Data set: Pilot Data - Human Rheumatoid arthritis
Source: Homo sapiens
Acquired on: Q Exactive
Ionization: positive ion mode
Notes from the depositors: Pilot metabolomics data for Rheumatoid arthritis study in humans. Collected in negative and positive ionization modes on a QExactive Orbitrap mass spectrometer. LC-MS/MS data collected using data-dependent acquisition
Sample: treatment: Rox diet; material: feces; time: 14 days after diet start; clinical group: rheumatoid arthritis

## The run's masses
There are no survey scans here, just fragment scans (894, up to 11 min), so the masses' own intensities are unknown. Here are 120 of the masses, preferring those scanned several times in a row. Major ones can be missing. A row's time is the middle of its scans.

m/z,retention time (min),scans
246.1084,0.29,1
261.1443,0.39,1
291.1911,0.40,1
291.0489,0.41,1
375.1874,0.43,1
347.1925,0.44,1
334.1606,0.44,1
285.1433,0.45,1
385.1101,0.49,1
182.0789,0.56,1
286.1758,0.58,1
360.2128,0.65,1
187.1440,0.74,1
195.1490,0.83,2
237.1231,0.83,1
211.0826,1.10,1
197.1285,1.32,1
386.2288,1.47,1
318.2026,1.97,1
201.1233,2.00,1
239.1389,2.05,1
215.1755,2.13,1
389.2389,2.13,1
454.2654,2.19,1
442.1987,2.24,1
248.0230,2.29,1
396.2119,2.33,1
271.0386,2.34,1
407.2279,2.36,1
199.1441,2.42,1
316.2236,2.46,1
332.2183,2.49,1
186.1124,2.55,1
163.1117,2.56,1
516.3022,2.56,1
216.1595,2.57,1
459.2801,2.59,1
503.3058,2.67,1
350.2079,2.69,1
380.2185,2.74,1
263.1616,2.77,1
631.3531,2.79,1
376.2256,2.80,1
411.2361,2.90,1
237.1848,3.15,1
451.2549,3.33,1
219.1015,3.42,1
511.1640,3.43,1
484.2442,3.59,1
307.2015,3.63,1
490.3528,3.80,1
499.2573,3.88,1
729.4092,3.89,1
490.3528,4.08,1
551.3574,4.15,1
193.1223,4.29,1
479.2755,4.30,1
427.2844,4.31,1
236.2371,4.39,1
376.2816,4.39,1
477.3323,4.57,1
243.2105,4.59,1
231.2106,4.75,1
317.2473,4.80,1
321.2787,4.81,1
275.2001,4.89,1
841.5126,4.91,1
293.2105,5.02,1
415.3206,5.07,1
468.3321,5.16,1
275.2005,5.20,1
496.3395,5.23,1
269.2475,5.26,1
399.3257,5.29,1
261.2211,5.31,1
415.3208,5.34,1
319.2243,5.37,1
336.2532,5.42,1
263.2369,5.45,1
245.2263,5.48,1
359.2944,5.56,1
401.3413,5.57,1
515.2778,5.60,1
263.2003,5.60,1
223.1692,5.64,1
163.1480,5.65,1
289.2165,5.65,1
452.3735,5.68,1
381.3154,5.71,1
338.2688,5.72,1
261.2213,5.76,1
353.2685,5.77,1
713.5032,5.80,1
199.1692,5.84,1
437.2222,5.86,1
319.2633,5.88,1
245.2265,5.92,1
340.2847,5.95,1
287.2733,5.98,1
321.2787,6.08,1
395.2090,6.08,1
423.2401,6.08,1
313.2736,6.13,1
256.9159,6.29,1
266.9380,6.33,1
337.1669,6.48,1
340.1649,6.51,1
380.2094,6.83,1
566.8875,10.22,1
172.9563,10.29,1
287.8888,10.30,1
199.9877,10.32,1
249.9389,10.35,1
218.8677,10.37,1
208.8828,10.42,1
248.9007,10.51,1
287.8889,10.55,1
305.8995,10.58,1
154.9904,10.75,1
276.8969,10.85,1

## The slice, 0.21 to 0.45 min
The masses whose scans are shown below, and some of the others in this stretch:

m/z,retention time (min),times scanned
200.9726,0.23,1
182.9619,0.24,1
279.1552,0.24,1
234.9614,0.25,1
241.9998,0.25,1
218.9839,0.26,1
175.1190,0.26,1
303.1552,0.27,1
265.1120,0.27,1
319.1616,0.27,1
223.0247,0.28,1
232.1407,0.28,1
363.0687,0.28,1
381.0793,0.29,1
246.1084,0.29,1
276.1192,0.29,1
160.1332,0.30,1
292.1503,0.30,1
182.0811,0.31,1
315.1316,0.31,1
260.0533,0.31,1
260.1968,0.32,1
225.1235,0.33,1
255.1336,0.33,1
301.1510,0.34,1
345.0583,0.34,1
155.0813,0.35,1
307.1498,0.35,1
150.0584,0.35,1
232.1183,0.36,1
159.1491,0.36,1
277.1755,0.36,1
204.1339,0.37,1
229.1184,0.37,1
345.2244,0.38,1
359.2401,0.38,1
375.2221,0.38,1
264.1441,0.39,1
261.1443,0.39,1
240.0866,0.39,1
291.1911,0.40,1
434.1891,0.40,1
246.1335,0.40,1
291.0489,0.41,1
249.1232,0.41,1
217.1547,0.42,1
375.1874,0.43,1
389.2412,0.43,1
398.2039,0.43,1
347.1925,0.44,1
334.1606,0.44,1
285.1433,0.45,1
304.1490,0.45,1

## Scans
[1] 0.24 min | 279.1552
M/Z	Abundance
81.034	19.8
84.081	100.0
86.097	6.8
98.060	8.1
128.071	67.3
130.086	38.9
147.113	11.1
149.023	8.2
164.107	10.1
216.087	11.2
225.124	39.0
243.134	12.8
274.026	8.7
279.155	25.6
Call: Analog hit: fructosyl-lysine | NC(CCCCNCC(=O)C(O)C(O)C(O)CO)C(=O)O | [M+H]+ | delta -30.0106 | -CH2O. Ion C11H23N2O6+, neutral C11H22N2O6. The scaffold is a hypothesis.
Peak assignments:
  81.034 C5H5O+
  84.081 C5H10N+
  86.097 C5H12N+
  98.060 C5H8NO+
  128.071 C6H10NO2+
  130.086 C6H12NO2+
  147.113 C6H15N2O2+
  164.107 C10H14NO+
  225.124 C11H17N2O3+ loss of 3 H2O
  243.134 C11H19N2O4+ loss of 2 H2O
  279.155 C11H23N2O6+ (precursor)

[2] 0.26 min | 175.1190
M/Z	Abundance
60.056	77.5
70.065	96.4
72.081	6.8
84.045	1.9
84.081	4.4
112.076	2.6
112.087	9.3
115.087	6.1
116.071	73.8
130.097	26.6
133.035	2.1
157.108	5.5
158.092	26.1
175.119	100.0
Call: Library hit: Arginine; C6H14N4O2; [M+H]+; N=C(N)NCCCC(N)C(=O)O. Compound class: Organic acids and derivatives / Carboxylic acids and derivatives.
Peak assignments:
  70.065 C4H8N+
  72.081 C4H10N+
  112.087 C5H10N3+ loss of CH5NO2
  115.087 C5H11N2O+ loss of CH4N2O
  116.071 C5H10NO2+ from *CCCC(N)C(=O)O
  130.097 C5H12N3O+ loss of CH3NO
  157.108 C6H13N4O+ loss of H2O
  158.092 C6H12N3O2+ loss of NH3
  175.119 C6H15N4O2+ (precursor)

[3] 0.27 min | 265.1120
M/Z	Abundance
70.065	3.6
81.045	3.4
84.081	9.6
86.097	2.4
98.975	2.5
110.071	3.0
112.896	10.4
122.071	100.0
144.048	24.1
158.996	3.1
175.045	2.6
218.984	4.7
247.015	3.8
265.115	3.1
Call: Composition C12H17N4OS+; not identified further. Likely class: Diazines.
Peak assignments:
  84.081 C5H10N+
  122.071 C6H8N3+
  144.048 C6H10NOS+

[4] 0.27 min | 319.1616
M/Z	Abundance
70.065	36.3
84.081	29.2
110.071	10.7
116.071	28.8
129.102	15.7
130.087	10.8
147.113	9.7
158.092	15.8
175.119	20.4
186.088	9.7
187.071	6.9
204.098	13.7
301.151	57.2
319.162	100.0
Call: Ion C12H23N4O6+, likely [M+H]+ of C12H22N4O6; structure open.
Peak assignments:
  70.065 C4H8N+
  84.081 C5H10N+
  110.071 C5H8N3+
  116.071 C5H10NO2+
  129.102 C6H13N2O+
  130.087 C6H12NO2+
  147.113 C6H15N2O2+
  158.092 C6H12N3O2+
  175.119 C6H15N4O2+
  186.088 C7H12N3O3+
  187.071 C7H11N2O4+
  204.098 C7H14N3O4+
  301.151 C12H21N4O5+ loss of H2O
  319.162 C12H23N4O6+ (precursor)

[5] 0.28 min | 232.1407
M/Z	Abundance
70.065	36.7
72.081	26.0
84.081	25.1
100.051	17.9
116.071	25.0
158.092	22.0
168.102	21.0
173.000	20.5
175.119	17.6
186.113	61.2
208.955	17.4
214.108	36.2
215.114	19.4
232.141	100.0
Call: Tentative composition C8H18N5O3+. This spectrum alone may not be enough to confirm it.
Ranked candidates for C8H17N5O3 [M+H]+:
  34% Gly-Arg, N=C(N)NCCCC(NC(=O)CN)C(=O)O
  3% Arginylglycine, N=C(N)NCCCC(N)C(=O)NCC(=O)O
  63% something else
Peak assignments:
  70.065 C4H8N+
  72.081 C4H10N+
  84.081 C5H10N+
  100.051 C3H6N3O+
  116.071 C5H10NO2+
  158.092 C6H12N3O2+ loss of C2H6N2O
  175.119 C6H15N4O2+ loss of C2H3NO
  215.114 C8H15N4O3+ loss of NH3
  232.141 C8H18N5O3+ (precursor)

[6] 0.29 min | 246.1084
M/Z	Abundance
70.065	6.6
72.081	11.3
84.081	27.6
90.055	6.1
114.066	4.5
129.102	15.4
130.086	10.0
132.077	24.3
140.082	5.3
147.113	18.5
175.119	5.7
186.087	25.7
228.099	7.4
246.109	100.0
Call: Composition C9H16N3O5+; not identified further.
Peak assignments:
  70.065 C4H8N+
  72.081 C4H10N+
  84.081 C5H10N+
  90.055 C3H8NO2+
  114.066 C4H8N3O+
  129.102 C6H13N2O+
  130.086 C6H12NO2+
  132.077 C4H10N3O2+
  140.082 C6H10N3O+
  147.113 C6H15N2O2+ loss of C3HNO3
  186.087 C7H12N3O3+ loss of C2H4O2
  228.099 C9H14N3O4+ loss of H2O
  246.109 C9H16N3O5+ (precursor)

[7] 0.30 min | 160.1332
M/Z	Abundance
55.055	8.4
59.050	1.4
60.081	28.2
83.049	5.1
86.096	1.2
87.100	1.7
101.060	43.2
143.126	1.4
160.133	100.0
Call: Composition C8H18NO2+; not identified further.
Peak assignments:
  55.055 C4H7+
  60.081 C3H10N+
  83.049 C5H7O+
  101.060 C5H9O2+ loss of C3H9N
  160.133 C8H18NO2+ (precursor)

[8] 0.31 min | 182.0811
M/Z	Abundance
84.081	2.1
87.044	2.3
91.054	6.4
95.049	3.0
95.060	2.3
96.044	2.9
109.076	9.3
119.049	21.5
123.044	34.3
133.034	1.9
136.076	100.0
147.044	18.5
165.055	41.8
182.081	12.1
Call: Tyrosine, C9H11NO3, [M+H]+, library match (level 2). SMILES NC(Cc1ccc(O)cc1)C(=O)O. (Carboxylic acids and derivatives).
Peak assignments:
  91.054 C7H7+ loss of C2H5NO3
  95.049 C6H7O+ loss of C3H5NO2
  119.049 C8H7O+ loss of CH5NO2
  123.044 C7H7O2+ loss of C2H5NO
  136.076 C8H10NO+ loss of CH2O2
  147.044 C9H7O2+ loss of H2O + NH3
  165.055 C9H9O3+ loss of NH3
  182.081 C9H12NO3+ (precursor)

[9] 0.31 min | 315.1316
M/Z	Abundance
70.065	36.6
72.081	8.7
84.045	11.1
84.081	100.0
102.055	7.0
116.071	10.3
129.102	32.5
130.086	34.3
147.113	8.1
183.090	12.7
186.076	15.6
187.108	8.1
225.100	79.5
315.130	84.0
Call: Ion C12H24KN2O5+, likely [M+K]+ of C12H24N2O5; structure open. Likely class: Organooxygen compounds. Another ion of the same compound would help confirm this.
Peak assignments:
  70.065 C4H8N+
  72.081 C4H10N+
  84.045 C4H6NO+
  84.081 C5H10N+
  102.055 C4H8NO2+
  116.071 C5H10NO2+
  129.102 C6H13N2O+
  130.086 C6H12NO2+
  147.113 C6H15N2O2+
  183.090 C7H16KN2O+
  186.076 C8H12NO4+
  187.108 C8H15N2O3+
  225.100 C9H18KN2O2+ loss of C3H6O3
  315.130 C12H24KN2O5+ (precursor)

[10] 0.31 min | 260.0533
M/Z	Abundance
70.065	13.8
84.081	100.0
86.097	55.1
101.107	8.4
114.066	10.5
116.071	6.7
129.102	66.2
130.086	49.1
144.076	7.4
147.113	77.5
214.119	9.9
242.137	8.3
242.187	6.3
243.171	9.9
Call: Fragments with one fitting formula: 144.076 C5H10N3O2+, 116.071 C5H10NO2+, 114.066 C4H8N3O+, 70.065 C4H8N+. No confident formula. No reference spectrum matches.

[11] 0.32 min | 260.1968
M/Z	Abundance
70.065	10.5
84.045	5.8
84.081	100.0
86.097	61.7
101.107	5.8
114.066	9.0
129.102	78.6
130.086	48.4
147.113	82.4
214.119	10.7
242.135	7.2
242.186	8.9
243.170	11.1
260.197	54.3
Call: Ion C12H26N3O3+, likely [M+H]+ of C12H25N3O3; structure open. Likely class: Carboxylic acids and derivatives.
Ranked candidates for C12H25N3O3 [M+H]+:
  20% isoleucyl-lysine, CCC(C)C(N)C(=O)NC(CCCCN)C(=O)O
  12% leucyllysine, CC(C)CC(N)C(=O)NC(CCCCN)C(=O)O
  68% something else
Peak assignments:
  70.065 C4H8N+
  84.045 C4H6NO+
  84.081 C5H10N+
  86.097 C5H12N+
  101.107 C5H13N2+
  114.066 C4H8N3O+
  129.102 C6H13N2O+
  130.086 C6H12NO2+
  147.113 C6H15N2O2+
  242.186 C12H24N3O2+ loss of H2O
  243.170 C12H23N2O3+ loss of NH3
  260.197 C12H26N3O3+ (precursor)

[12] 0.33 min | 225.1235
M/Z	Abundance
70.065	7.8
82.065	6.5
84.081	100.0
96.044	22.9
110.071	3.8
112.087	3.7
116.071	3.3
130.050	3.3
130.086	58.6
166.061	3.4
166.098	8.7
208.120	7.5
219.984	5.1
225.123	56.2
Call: Composition C11H17N2O3+; not identified further. Likely class: Carboxylic acids and derivatives.
Peak assignments:
  70.065 C4H8N+
  82.065 C5H8N+
  84.081 C5H10N+
  96.044 C5H6NO+
  130.086 C6H12NO2+ loss of C5H5NO
  225.123 C11H17N2O3+ (precursor)

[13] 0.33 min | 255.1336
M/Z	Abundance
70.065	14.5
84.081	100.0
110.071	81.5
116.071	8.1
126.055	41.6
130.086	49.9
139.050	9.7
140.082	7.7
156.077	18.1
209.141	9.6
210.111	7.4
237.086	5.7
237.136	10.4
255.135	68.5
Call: Ion C12H19N2O4+, likely [M+H]+ of C12H18N2O4; structure open. Likely class: Carboxylic acids and derivatives.
Ranked candidates:
  24% Pyridosine, Cc1cc(=O)c(O)cn1CCCCC(N)C(=O)O as [M+H]+
  6% NC(CCCC[n+]1cc(O)cc(CO)c1)C(=O)O as [M]+
  5% Cc1c(O)c(=O)ccn1CCCCC(N)C(=O)O as [M+H]+
  65% something else
Peak assignments:
  70.065 C4H8N+
  84.081 C5H10N+
  116.071 C5H10NO2+
  126.055 C6H8NO2+
  130.086 C6H12NO2+
  139.050 C6H7N2O2+
  255.135 C12H19N2O4+ (precursor)

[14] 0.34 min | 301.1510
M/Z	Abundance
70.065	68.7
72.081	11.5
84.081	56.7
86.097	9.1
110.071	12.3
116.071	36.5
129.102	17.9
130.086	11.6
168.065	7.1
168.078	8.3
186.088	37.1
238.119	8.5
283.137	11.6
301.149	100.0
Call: Comes out with scan 4, and together they fit one molecule, C12H22N4O6, as [M+H]+ there and [M+H-H2O]+ here. From this scan alone: Fragments with one fitting formula: 168.065 C8H10NO3+, 130.086 C6H12NO2+, 129.102 C6H13N2O+, 116.071 C5H10NO2+, 110.071 C5H8N3+, 86.097 C5H12N+, 84.081 C5H10N+, 72.081 C4H10N+, 70.065 C4H8N+. Candidate ion formulas, none certain: C12H21N4O5+, score 0.43. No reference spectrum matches.

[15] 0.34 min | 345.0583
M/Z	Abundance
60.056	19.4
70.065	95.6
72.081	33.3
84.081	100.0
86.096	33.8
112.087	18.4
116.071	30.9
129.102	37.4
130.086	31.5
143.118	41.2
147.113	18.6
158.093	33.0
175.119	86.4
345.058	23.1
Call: Fragments with one fitting formula: 158.093 C6H12N3O2+, 143.118 C7H15N2O+, 130.086 C6H12NO2+, 129.102 C6H13N2O+, 116.071 C5H10NO2+, 112.087 C5H10N3+, 86.096 C5H12N+, 84.081 C5H10N+, 72.081 C4H10N+, 70.065 C4H8N+. No confident formula. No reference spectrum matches.

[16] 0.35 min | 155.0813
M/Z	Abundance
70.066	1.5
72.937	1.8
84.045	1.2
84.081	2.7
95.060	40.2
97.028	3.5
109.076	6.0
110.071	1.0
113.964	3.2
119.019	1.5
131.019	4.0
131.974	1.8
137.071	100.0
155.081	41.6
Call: Ion C7H11N2O2+, likely [M+H]+ of C7H10N2O2; structure open.
Ranked candidates for C7H10N2O2 [M+H]+:
  10% 3-(1-methylimidazol-4-yl)propanoic acid, Cn1cnc(CCC(=O)O)c1
  90% something else
Peak assignments:
  95.060 C5H7N2+ loss of C2H4O2
  109.076 C6H9N2+ loss of CH2O2
  137.071 C7H9N2O+ loss of H2O
  155.081 C7H11N2O2+ (precursor)

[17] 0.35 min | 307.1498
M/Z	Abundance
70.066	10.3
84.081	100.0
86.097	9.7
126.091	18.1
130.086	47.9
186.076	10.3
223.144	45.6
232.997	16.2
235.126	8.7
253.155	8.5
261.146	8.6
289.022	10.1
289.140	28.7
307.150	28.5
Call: Ion C12H23N2O7+, likely [M+H]+ of C12H22N2O7; structure open.
Peak assignments:
  70.066 C4H8N+
  84.081 C5H10N+
  86.097 C5H12N+
  126.091 C7H12NO+
  130.086 C6H12NO2+
  186.076 C8H12NO4+
  289.140 C12H21N2O6+ loss of H2O
  307.150 C12H23N2O7+ (precursor)

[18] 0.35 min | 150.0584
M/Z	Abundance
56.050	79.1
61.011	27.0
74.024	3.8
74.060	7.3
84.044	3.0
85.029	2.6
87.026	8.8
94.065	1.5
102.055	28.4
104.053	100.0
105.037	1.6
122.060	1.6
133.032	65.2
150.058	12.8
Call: Methionine, C5H11NO2S, [M+H]+, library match (level 2). SMILES CSCCC(N)C(=O)O. Class: Carboxylic acids and derivatives.
Peak assignments:
  56.050 C3H6N+ loss of C2H6O2S
  61.011 C2H5S+ loss of C3H7NO2
  74.024 C2H4NO2+ loss of C3H8S
  74.060 C3H8NO+ loss of C2H4OS
  84.044 C4H6NO+
  85.029 C4H5O2+
  87.026 C4H7S+ loss of CH5NO2
  102.055 C4H8NO2+ loss of CH4S
  104.053 C4H10NS+ loss of CH2O2
  105.037 C4H9OS+ loss of CH3NO
  133.032 C5H9O2S+ loss of NH3
  150.058 C5H12NO2S+ (precursor)

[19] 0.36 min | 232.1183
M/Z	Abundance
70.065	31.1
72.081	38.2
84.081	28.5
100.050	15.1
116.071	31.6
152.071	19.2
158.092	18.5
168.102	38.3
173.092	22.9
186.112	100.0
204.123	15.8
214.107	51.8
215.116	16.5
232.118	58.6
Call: Composition C10H18NO5+; not identified further.
Ranked candidates for C10H17NO5 [M+H]+:
  14% CC(C)C(C(=O)O)N1CC(O)CC1C(=O)O
  86% something else
Peak assignments:
  70.065 C4H8N+
  72.081 C4H10N+
  84.081 C5H10N+
  116.071 C5H10NO2+
  152.071 C8H10NO2+
  168.102 C9H14NO2+ loss of CH2O2 + H2O
  186.112 C9H16NO3+ loss of CH2O2
  204.123 C9H18NO4+ loss of CO
  214.107 C10H16NO4+ loss of H2O
  232.118 C10H18NO5+ (precursor)

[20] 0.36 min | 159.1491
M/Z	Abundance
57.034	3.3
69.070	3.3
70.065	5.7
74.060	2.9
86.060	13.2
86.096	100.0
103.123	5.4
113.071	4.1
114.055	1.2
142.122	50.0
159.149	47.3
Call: C8H18N2O, seen as [M+H]+. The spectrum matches C3:0 Cadaverine, O=C(CC)NCCCCCN (MSI level 2).
Peak assignments:
  57.034 C3H5O+
  69.070 C5H9+ loss of C3H10N2O
  74.060 C3H8NO+ loss of C5H11N
  86.060 C4H8NO+ from *CNC(=O)CC
  86.096 C5H12N+ from *CCCCCN
  103.123 C5H15N2+ from *NCCCCCN
  142.122 C8H16NO+ loss of NH3
  159.149 C8H19N2O+ (precursor)

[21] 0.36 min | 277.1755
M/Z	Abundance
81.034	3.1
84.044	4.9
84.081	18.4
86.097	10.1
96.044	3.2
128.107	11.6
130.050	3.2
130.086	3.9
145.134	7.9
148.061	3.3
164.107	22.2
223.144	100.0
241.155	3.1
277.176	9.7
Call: Elutes with scan 9, and the two masses fit one molecule, C12H24N2O5, as [M+K]+ there and [M+H]+ here. The ion is then C12H25N2O5+.
Ranked candidates for C12H24N2O5 [M+H]+:
  15% CC(=O)NCCCCCNCC(=O)C(O)C(O)CO (in silico)
  5% CC(=O)NCCCCCNCC1(O)OCC(O)C1O (in silico)
  80% something else
Peak assignments:
  84.044 C4H6NO+
  84.081 C5H10N+
  86.097 C5H12N+
  128.107 C7H14NO+
  145.134 C7H17N2O+
  164.107 C10H14NO+
  223.144 C12H19N2O2+ loss of 3 H2O
  277.176 C12H25N2O5+ (precursor)

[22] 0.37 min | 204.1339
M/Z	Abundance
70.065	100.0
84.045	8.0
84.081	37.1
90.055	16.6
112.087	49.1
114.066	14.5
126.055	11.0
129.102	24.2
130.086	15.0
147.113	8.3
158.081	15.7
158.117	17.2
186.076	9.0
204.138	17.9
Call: Composition C8H18N3O3+; not identified further.
Peak assignments:
  70.065 C4H8N+
  84.045 C4H6NO+
  84.081 C5H10N+
  90.055 C3H8NO2+
  112.087 C5H10N3+ loss of C3H8O3
  114.066 C4H8N3O+ loss of C4H10O2
  126.055 C6H8NO2+
  129.102 C6H13N2O+ loss of C2H5NO2
  130.086 C6H12NO2+ loss of C2H6N2O
  147.113 C6H15N2O2+ loss of C2H3NO
  158.081 C7H12NO3+ loss of CH6N2

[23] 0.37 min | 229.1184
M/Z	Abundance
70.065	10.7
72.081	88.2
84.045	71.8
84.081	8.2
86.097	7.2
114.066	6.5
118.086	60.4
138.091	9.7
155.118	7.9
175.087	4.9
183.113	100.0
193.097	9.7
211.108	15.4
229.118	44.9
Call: Composition C10H17N2O4+; not identified further. Likely class: Carboxylic acids and derivatives.
Ranked candidates for C10H16N2O4 [M+H]+:
  29% Pyroglutamylvaline, CC(C)C(NC(=O)C1CCC(=O)N1)C(=O)O
  7% 3-(3,6-dioxo-5-propan-2-ylpiperazin-2-yl)propanoic acid, CC(C)C1NC(=O)C(CCC(=O)O)NC1=O
  64% something else
Peak assignments:
  70.065 C4H8N+
  72.081 C4H10N+
  84.045 C4H6NO+
  84.081 C5H10N+
  86.097 C5H12N+
  118.086 C5H12NO2+
  138.091 C8H12NO+ loss of C2H5NO3
  155.118 C8H15N2O+ loss of C2H2O3
  175.087 C10H11N2O+ loss of 3 H2O
  183.113 C9H15N2O2+ loss of CH2O2
  193.097 C10H13N2O2+ loss of 2 H2O
  211.108 C10H15N2O3+ loss of H2O
  229.118 C10H17N2O4+ (precursor)

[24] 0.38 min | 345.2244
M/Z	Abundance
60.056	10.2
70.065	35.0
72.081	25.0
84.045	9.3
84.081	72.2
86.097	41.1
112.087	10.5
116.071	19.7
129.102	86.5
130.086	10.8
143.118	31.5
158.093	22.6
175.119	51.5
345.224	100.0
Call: Tentatively Gly-Ile-Arg, CCC(C)C(NC(=O)CN)C(=O)NC(CCCN=C(N)N)C(=O)O or a related isomer (C14H28N6O4, [M+H]+). Likely class: Polypeptides.
Peak assignments:
  70.065 C4H8N+
  72.081 C4H10N+
  84.045 C4H6NO+
  84.081 C5H10N+
  86.097 C5H12N+
  112.087 C5H10N3+
  116.071 C5H10NO2+
  129.102 C6H13N2O+
  130.086 C6H12NO2+
  143.118 C7H15N2O+
  158.093 C6H12N3O2+
  175.119 C6H15N4O2+
  345.224 C14H29N6O4+ (precursor)

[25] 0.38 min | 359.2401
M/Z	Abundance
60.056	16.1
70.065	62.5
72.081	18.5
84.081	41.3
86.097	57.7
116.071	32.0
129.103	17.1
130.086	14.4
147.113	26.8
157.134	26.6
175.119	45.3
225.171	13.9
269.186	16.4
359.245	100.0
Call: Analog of leucylisoleucylarginine (CCC(C)C(NC(=O)C(N)CC(C)C)C(=O)NC(CCCN=C(N)N)C(=O)O); mass difference -42.0470, -C3H6. Ion C15H31N6O4+, neutral C15H30N6O4. Treat the relationship as a lead only.
Peak assignments:
  70.065 C4H8N+
  72.081 C4H10N+
  84.081 C5H10N+
  86.097 C5H12N+
  116.071 C5H10NO2+
  129.103 C6H13N2O+
  130.086 C6H12NO2+
  147.113 C6H15N2O2+
  157.134 C8H17N2O+
  175.119 C6H15N4O2+

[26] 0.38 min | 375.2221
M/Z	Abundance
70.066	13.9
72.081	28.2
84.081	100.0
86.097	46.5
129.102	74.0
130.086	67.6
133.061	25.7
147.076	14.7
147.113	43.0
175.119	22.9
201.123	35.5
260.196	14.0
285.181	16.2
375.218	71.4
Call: Fragments with one fitting formula: 147.113 C6H15N2O2+, 147.076 C5H11N2O3+, 130.086 C6H12NO2+, 129.102 C6H13N2O+, 86.097 C5H12N+, 84.081 C5H10N+, 72.081 C4H10N+, 70.066 C4H8N+. No confident formula. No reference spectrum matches.

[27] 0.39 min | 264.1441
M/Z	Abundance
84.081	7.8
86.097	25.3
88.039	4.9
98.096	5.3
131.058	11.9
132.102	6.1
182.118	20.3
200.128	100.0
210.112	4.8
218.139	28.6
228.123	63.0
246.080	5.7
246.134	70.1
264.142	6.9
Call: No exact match. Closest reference: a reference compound, CC(C)CC(NC(C=O)C(O)C(O)C(O)CO)C(=O)O ([M+H]+ 294.1547), shifted by -30.0106 (-CH2O). Likely C11H21NO6, observed as [M+H]+. The link is tentative.
Peak assignments:
  86.097 C5H12N+
  88.039 C3H6NO2+
  98.096 C6H12N+
  132.102 C6H14NO2+
  182.118 C10H16NO2+
  200.128 C10H18NO3+ loss of CH2O2 + H2O
  210.112 C11H16NO3+ loss of 3 H2O
  218.139 C10H20NO4+ loss of CH2O2
  228.123 C11H18NO4+ loss of 2 H2O
  246.134 C11H20NO5+ loss of H2O
  264.142 C11H22NO6+ (precursor)

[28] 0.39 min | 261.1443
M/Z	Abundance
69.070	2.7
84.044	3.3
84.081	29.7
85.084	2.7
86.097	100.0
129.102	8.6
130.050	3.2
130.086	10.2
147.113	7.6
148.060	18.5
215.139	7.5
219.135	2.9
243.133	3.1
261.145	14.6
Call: Formula C11H20N2O5, ion [M+H]+. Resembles Leu-Glu (CC(C)CC(N)C(=O)NC(CCC(=O)O)C(=O)O) but not peak for peak; possibly an isomer. Belongs to Carboxylic acids and derivatives.
Peak assignments:
  69.070 C5H9+
  84.044 C4H6NO+
  84.081 C5H10N+
  86.097 C5H12N+
  129.102 C6H13N2O+
  130.050 C5H8NO3+
  130.086 C6H12NO2+
  147.113 C6H15N2O2+
  148.060 C5H10NO4+
  215.139 C10H19N2O3+ loss of CH2O2
  243.133 C11H19N2O4+ loss of H2O
  261.145 C11H21N2O5+ (precursor)

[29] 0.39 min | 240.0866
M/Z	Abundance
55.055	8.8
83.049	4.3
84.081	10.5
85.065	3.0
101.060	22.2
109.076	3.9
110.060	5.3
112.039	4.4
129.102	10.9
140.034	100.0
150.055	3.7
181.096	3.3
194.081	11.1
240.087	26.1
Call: Ion C11H14NO5+, likely [M+H]+ of C11H13NO5; structure open. Likely class: Pyridines and derivatives.
Peak assignments:
  55.055 C4H7+
  83.049 C5H7O+
  84.081 C5H10N+
  101.060 C5H9O2+
  110.060 C6H8NO+
  112.039 C5H6NO2+
  140.034 C6H6NO3+
  194.081 C10H12NO3+ loss of CH2O2
  240.087 C11H14NO5+ (precursor)

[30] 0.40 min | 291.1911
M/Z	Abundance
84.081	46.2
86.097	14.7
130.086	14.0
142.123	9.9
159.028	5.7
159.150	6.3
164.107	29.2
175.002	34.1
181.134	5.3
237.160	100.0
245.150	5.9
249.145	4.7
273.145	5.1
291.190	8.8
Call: Precursor loses 3 H2O to 237.160. Fragments with one fitting formula: 159.150 C8H19N2O+, 142.123 C8H16NO+, 130.086 C6H12NO2+, 86.097 C5H12N+, 84.081 C5H10N+. No confident formula. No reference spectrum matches.

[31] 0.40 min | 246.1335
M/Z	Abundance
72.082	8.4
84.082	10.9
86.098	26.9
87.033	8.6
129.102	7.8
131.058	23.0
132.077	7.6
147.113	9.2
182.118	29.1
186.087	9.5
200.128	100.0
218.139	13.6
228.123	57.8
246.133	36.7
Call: Appears at about the same time as scan 27, and the two masses fit one molecule, C11H21NO6, as [M+H]+ there and [M+H-H2O]+ here. So this ion is probably C11H20NO5+.
Peak assignments:
  182.118 C10H16NO2+ loss of CH2O2 + H2O
  200.128 C10H18NO3+ loss of CH2O2
  218.139 C10H20NO4+ loss of CO
  228.123 C11H18NO4+ loss of H2O
  246.133 C11H20NO5+ (precursor)

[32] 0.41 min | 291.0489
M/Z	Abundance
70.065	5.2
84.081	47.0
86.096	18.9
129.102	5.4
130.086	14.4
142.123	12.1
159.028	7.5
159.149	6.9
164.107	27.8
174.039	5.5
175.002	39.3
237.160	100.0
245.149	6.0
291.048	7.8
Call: Fragments with one fitting formula: 130.086 C6H12NO2+, 86.096 C5H12N+, 84.081 C5H10N+, 70.065 C4H8N+. No confident formula. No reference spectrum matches.

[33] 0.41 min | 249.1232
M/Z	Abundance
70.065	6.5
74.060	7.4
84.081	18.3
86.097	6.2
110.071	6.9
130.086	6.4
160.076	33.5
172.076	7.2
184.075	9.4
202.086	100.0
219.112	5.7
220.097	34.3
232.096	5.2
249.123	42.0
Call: Composition C13H17N2O3+; not identified further.
Peak assignments:
  70.065 C4H8N+
  74.060 C3H8NO+
  84.081 C5H10N+
  86.097 C5H12N+
  130.086 C6H12NO2+
  160.076 C10H10NO+ loss of C3H7NO2
  172.076 C11H10NO+ loss of C2H7NO2
  184.075 C12H10NO+
  202.086 C12H12NO2+ loss of CH5NO
  219.112 C12H15N2O2+ loss of CH2O
  220.097 C12H14NO3+ loss of CH3N
  232.096 C13H14NO3+ loss of NH3
  249.123 C13H17N2O3+ (precursor)

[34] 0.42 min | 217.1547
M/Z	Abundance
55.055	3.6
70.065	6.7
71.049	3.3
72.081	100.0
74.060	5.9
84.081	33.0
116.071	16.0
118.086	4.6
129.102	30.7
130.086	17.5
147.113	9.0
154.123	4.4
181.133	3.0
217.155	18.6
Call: Ion C10H21N2O3+, likely [M+H]+ of C10H20N2O3; structure open. Likely class: Carboxylic acids and derivatives.
Peak assignments:
  70.065 C4H8N+
  72.081 C4H10N+
  74.060 C3H8NO+
  84.081 C5H10N+
  116.071 C5H10NO2+
  118.086 C5H12NO2+ loss of C5H9NO
  129.102 C6H13N2O+ loss of C4H8O2
  130.086 C6H12NO2+ loss of C4H9NO
  147.113 C6H15N2O2+ loss of C4H6O
  154.123 C9H16NO+ loss of CH5NO2
  217.155 C10H21N2O3+ (precursor)

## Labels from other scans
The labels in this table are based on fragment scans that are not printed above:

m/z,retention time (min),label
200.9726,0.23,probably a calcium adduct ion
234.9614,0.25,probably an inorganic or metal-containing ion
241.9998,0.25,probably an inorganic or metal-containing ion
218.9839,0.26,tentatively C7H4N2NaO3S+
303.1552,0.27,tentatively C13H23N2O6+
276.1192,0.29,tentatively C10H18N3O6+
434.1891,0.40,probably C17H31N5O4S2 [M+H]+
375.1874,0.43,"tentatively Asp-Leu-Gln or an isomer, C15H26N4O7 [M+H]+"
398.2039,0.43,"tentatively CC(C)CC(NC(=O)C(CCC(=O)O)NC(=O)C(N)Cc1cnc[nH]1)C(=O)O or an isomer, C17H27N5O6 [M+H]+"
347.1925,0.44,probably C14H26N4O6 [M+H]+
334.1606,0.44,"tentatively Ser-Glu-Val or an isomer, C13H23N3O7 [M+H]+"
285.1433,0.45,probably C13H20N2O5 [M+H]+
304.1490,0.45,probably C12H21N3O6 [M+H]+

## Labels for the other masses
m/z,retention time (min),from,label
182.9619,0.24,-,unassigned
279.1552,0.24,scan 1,probably C11H22N2O6 [M+H]+
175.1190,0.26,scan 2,"putatively Arginine, C6H14N4O2 [M+H]+"
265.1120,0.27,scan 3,C12H17N4OS+
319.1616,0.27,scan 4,probably C12H22N4O6 [M+H]+
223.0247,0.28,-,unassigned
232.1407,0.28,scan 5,tentatively C8H18N5O3+
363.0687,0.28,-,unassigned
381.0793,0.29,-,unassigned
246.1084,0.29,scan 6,C9H16N3O5+
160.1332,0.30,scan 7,C8H18NO2+
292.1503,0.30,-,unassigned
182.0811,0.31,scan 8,"putatively Tyrosine, C9H11NO3 [M+H]+"
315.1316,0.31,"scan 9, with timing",probably [M+K]+ of the molecule that gives 277.1755 (C12H24N2O5)
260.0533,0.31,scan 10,unassigned
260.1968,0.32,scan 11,probably C12H25N3O3 [M+H]+
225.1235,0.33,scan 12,C11H17N2O3+
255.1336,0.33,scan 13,probably C12H18N2O4 [M+H]+
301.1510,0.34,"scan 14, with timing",probably [M+H-H2O]+ of the molecule that gives 319.1616 (C12H22N4O6)
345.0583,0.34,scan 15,unassigned
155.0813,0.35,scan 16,probably C7H10N2O2 [M+H]+
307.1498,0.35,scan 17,probably C12H22N2O7 [M+H]+
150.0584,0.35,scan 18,"putatively Methionine, C5H11NO2S [M+H]+"
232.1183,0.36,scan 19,C10H18NO5+
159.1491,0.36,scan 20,"putatively C3:0 Cadaverine, C8H18N2O [M+H]+"
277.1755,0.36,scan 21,probably C12H24N2O5 [M+H]+
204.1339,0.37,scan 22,C8H18N3O3+
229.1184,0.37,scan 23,C10H17N2O4+
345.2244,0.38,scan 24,"tentatively Gly-Ile-Arg or an isomer, C14H28N6O4 [M+H]+"
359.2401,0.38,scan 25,C15H31N6O4+
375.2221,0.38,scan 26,unassigned
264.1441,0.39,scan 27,probably C11H21NO6 [M+H]+
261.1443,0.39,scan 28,"tentatively Leu-Glu or an isomer, C11H20N2O5 [M+H]+"
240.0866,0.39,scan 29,probably C11H13NO5 [M+H]+
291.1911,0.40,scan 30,unassigned
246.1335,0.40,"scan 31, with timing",probably [M+H-H2O]+ of the molecule that gives 264.1441 (C11H21NO6)
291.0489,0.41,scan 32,unassigned
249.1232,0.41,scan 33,C13H17N2O3+
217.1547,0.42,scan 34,probably C10H20N2O3 [M+H]+
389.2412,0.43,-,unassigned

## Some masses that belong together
- At 0.27 min, 2 masses probably come from one molecule, C12H22N4O6: 319.1616 [M+H]+ and 301.1510 [M+H-H2O]+.
- At 0.36 min, 2 masses probably come from one molecule, C12H24N2O5: 277.1755 [M+H]+ and 315.1316 [M+K]+.
- At 0.39 min, 2 masses probably come from one molecule, C11H21NO6: 264.1441 [M+H]+ and 246.1335 [M+H-H2O]+.